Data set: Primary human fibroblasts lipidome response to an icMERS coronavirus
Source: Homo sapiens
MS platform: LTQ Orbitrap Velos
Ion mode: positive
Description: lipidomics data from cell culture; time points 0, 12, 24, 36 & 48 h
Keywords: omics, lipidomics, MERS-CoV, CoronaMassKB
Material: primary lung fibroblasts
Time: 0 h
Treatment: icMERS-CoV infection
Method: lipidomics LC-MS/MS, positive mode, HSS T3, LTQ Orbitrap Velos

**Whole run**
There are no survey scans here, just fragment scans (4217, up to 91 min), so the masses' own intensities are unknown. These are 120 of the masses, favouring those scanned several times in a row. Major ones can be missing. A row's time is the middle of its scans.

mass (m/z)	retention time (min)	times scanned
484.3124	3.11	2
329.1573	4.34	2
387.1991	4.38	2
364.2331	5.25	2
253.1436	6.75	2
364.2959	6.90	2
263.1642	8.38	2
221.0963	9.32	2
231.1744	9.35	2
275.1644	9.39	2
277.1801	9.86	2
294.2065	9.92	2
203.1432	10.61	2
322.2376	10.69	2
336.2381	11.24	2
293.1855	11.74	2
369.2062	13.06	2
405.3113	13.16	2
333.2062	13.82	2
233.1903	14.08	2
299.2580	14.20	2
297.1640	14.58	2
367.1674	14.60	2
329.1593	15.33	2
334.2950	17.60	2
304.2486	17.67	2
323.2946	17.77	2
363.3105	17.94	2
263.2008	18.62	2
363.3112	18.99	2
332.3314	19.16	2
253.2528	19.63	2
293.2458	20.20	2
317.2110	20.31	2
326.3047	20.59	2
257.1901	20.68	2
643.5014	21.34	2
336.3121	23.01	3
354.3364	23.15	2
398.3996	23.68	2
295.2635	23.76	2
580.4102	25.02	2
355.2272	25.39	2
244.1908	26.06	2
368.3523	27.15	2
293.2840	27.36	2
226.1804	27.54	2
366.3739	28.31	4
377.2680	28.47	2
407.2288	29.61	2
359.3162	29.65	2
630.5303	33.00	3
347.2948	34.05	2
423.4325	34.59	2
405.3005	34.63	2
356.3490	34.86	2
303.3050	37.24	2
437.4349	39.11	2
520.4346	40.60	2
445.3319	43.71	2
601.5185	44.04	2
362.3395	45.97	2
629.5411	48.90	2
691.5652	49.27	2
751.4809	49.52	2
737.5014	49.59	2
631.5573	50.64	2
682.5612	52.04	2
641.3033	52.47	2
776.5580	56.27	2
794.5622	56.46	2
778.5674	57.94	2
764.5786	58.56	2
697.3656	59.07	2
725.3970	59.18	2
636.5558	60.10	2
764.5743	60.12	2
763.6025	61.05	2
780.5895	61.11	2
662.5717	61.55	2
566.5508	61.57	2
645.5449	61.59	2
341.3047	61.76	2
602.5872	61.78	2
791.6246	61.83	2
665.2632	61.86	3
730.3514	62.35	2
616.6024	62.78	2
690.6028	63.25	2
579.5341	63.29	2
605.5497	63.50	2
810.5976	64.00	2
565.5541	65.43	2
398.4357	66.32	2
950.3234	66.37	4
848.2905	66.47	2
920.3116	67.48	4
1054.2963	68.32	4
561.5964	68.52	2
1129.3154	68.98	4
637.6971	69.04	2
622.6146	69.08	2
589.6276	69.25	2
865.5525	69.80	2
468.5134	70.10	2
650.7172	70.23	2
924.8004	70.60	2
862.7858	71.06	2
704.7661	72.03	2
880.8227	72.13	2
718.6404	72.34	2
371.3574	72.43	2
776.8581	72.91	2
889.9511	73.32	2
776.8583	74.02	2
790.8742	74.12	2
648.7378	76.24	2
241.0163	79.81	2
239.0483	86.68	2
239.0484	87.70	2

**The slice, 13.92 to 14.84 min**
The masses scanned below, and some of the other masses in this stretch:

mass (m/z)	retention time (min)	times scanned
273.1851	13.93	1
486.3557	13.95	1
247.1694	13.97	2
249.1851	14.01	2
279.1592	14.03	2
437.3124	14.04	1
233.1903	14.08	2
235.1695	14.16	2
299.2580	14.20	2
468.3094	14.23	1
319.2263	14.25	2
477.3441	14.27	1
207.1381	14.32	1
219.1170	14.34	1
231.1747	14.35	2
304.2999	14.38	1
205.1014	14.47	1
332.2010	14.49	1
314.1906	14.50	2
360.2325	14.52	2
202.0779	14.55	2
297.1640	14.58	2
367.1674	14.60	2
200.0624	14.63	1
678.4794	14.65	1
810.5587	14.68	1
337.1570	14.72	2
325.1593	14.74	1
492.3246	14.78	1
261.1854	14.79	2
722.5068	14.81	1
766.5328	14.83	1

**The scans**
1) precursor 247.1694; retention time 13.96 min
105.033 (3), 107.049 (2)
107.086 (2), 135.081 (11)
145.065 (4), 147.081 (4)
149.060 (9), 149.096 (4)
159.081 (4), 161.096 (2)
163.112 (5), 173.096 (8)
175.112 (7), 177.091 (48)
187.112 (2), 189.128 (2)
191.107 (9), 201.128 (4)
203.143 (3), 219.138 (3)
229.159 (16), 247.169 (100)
Ion formula C16H23O2+; adduct and structure open. Confidence 1.00.
Fragment ions:
  105.033 = C7H5O+
  107.049 = C7H7O+
  135.081 = C9H11O+
  145.065 = C10H9O+
  147.081 = C10H11O+
  149.060 = C9H9O2+
  149.096 = C10H13O+
  159.081 = C11H11O+
  163.112 = C11H15O+
  173.096 = C12H13O+
  175.112 = C12H15O+
  177.091 = C11H13O2+
  187.112 = C13H15O+
  191.107 = C12H15O2+
  201.128 = C14H17O+
  203.143 = C14H19O+
  219.138 = C14H19O2+
  229.159 = C16H21O+
  247.169 = C16H23O2+ precursor

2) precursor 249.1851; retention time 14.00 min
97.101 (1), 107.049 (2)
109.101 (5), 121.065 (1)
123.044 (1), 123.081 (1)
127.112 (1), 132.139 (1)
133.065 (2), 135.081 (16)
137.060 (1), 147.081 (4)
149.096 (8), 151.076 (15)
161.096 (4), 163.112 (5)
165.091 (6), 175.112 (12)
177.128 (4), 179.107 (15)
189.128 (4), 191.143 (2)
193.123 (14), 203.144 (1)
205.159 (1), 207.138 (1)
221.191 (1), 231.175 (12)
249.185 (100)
C16H25O2+; most likely C16H24O2 as [M+H]+. No structure assigned. Confidence 0.97.
Fragment ions:
  107.049 = C7H7O+
  109.101 = C8H13+
  121.065 = C8H9O+
  123.044 = C7H7O2+
  123.081 = C8H11O+
  133.065 = C9H9O+
  135.081 = C9H11O+
  137.060 = C8H9O2+
  147.081 = C10H11O+
  149.096 = C10H13O+
  151.076 = C9H11O2+
  161.096 = C11H13O+
  163.112 = C11H15O+
  165.091 = C10H13O2+
  175.112 = C12H15O+
  177.128 = C12H17O+
  179.107 = C11H15O2+
  189.128 = C13H17O+
  191.143 = C13H19O+
  193.123 = C12H17O2+
  203.144 = C14H19O+
  205.159 = C14H21O+
  207.138 = C13H19O2+
  231.175 = C16H23O+
  249.185 = C16H25O2+ precursor

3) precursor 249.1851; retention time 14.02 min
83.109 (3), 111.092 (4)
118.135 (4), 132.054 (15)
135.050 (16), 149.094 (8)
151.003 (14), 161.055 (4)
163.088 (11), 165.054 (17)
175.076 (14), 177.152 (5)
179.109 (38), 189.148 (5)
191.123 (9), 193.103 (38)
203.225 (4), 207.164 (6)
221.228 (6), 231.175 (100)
Ion formula probably C16H25O2+. Some main peaks are unassigned, so the spectrum may be mixed.

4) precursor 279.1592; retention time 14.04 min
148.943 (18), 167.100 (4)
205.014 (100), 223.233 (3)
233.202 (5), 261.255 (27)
Ion formula C16H23O4+; adduct and structure open. This scan alone may not settle the call. Some main peaks are unassigned, so the spectrum may be mixed.

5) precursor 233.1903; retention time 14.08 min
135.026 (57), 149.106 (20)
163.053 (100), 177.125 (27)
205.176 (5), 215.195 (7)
Ion formula C16H25O+; adduct and structure open. This scan alone may not settle the call. Some main peaks are unassigned, so the spectrum may be mixed.

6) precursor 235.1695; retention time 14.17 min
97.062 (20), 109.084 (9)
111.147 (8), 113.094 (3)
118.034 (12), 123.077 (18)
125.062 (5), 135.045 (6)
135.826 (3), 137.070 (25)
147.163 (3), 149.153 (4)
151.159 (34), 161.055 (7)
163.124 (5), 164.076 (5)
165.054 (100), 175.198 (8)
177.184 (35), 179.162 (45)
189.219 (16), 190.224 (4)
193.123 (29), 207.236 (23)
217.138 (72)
Ion formula C15H23O2+; adduct and structure open. This scan alone may not settle the call. Some main peaks are unassigned, so the spectrum may be mixed.

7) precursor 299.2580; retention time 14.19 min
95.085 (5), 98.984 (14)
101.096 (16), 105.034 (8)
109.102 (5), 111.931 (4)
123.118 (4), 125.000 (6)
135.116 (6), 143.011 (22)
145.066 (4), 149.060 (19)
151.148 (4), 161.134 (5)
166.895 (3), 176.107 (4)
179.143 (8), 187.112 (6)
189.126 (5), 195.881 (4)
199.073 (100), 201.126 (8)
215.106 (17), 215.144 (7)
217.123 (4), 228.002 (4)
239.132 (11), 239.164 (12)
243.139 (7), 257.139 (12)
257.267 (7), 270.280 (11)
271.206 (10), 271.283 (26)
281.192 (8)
Ion formula probably C18H35O3+.

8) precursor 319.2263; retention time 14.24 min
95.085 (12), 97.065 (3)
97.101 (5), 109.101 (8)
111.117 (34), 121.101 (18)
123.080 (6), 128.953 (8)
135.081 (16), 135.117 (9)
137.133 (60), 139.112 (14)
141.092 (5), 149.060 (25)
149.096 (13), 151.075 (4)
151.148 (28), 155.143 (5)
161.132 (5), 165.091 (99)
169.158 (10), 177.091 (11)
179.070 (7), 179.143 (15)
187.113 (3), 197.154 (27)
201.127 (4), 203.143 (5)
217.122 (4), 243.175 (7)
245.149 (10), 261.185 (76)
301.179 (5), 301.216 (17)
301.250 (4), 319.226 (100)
Ion formula C20H31O3+; adduct and structure open. Confidence 0.99.
Fragment ions:
  95.085 = C7H11+
  97.101 = C7H13+
  109.101 = C8H13+
  111.117 = C8H15+
  121.101 = C9H13+
  123.080 = C8H11O+
  135.081 = C9H11O+
  135.117 = C10H15+
  137.133 = C10H17+
  139.112 = C9H15O+
  141.092 = C8H13O2+
  149.060 = C9H9O2+
  149.096 = C10H13O+
  151.148 = C11H19+
  155.143 = C10H19O+
  161.132 = C12H17+
  165.091 = C10H13O2+
  169.158 = C11H21O+
  177.091 = C11H13O2+
  179.070 = C10H11O3+
  179.143 = C12H19O+
  197.154 = C12H21O2+
  201.127 = C14H17O+
  203.143 = C14H19O+
  217.122 = C14H17O2+
  243.175 = C17H23O+
  261.185 = C17H25O2+
  301.216 = C20H29O2+
  319.226 = C20H31O3+ precursor

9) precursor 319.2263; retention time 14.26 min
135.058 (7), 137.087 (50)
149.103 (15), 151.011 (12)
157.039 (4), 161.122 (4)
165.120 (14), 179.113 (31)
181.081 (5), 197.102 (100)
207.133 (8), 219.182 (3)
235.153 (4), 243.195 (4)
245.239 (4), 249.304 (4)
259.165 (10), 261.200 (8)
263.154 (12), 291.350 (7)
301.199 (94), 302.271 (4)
Ion formula C20H31O3+; adduct and structure open. This scan alone may not settle the call. Some main peaks are unassigned, so the spectrum may be mixed.

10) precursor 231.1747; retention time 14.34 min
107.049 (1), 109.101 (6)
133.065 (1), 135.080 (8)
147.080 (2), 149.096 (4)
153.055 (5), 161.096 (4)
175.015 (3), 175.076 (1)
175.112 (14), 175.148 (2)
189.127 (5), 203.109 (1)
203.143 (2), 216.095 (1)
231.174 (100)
Ion formula C16H23O+; adduct and structure open. Confidence 0.99.
Fragment ions:
  107.049 = C7H7O+
  109.101 = C8H13+
  133.065 = C9H9O+
  135.080 = C9H11O+
  147.080 = C10H11O+
  149.096 = C10H13O+
  161.096 = C11H13O+
  175.112 = C12H15O+
  175.148 = C13H19+
  189.127 = C13H17O+
  203.143 = C14H19O+
  231.174 = C16H23O+ precursor

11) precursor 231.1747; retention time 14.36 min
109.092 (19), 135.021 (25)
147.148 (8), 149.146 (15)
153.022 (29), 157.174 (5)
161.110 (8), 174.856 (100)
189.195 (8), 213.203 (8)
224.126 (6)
Ion formula C16H23O+; adduct and structure open. This scan alone may not settle the call. Some main peaks are unassigned, so the spectrum may be mixed.

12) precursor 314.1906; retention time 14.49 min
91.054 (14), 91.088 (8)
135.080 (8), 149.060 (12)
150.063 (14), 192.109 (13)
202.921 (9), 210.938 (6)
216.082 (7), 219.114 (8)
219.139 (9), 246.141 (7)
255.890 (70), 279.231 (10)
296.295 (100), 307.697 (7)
Ion formula probably C23H24N+. Another ion of the same compound would help confirm this.

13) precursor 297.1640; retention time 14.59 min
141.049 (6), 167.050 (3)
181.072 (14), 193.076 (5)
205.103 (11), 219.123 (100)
Ion formula C23H21+; adduct and structure open. This scan alone may not settle the call. Some main peaks are unassigned, so the spectrum may be mixed.

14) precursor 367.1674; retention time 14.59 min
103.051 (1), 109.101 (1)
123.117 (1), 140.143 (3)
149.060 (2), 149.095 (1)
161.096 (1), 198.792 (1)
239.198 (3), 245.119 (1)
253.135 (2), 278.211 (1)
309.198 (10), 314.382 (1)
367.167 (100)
Ion formula probably C22H19N6+. This scan alone may not settle the call.

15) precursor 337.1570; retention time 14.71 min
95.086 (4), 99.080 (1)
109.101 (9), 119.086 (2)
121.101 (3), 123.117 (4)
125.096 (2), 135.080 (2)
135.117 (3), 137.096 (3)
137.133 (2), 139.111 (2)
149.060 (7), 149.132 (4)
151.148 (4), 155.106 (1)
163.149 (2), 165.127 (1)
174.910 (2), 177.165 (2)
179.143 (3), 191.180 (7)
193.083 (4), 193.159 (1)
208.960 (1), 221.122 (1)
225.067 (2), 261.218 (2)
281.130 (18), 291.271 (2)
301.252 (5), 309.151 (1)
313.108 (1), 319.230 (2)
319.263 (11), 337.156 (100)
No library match. No confident formula. By mass alone: 165.127 C11H17O+, 163.149 C12H19+, 151.148 C11H19+, 149.132 C11H17+, 137.133 C10H17+, 137.096 C9H13O+, 135.117 C10H15+, 125.096 C8H13O+, 123.117 C9H15+, 121.101 C9H13+, 119.086 C9H11+, 109.101 C8H13+, 95.086 C7H11+.

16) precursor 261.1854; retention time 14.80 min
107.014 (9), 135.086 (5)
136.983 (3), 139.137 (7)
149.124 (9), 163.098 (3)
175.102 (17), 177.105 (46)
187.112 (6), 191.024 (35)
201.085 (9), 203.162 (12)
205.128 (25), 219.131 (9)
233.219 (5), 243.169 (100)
Ion formula C17H25O2+; adduct and structure open. This scan alone may not settle the call. Some main peaks are unassigned, so the spectrum may be mixed.

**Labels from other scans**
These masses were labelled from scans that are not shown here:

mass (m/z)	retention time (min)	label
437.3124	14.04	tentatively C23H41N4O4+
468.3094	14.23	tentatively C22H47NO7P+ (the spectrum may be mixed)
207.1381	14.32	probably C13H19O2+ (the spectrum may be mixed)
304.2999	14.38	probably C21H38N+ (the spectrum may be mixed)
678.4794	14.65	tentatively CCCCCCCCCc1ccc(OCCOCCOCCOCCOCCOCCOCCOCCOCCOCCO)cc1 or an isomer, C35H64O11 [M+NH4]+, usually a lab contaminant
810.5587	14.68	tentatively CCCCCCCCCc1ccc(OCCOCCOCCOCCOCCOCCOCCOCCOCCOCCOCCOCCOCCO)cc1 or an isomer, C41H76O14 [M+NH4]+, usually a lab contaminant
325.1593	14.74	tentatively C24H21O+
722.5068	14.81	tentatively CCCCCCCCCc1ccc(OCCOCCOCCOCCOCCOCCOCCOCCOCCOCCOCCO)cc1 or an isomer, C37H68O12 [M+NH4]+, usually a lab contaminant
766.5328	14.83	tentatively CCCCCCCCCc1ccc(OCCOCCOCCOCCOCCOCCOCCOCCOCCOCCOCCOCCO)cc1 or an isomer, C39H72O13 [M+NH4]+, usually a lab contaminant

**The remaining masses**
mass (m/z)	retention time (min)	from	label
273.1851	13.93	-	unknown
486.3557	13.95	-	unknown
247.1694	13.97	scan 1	C16H23O2+
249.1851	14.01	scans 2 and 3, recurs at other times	probably C16H24O2 [M+H]+ (perhaps background, or a peak's tail)
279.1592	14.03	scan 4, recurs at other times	probably C16H23O4+ (the spectrum may be mixed) (perhaps background, or a peak's tail)
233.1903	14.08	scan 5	probably C16H25O+ (the spectrum may be mixed)
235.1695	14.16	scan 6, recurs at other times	probably C15H23O2+ (the spectrum may be mixed) (perhaps background, or a peak's tail)
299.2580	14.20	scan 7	tentatively C18H35O3+
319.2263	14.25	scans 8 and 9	C20H31O3+
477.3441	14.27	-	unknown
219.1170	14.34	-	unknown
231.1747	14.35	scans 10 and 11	C16H23O+
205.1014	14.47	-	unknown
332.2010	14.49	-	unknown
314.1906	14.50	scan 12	tentatively C23H24N+
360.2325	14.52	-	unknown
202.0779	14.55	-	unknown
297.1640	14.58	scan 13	probably C23H21+ (the spectrum may be mixed)
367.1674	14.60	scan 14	tentatively C22H19N6+
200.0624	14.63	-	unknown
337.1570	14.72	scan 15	unknown
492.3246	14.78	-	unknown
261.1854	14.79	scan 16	probably C17H25O2+ (the spectrum may be mixed)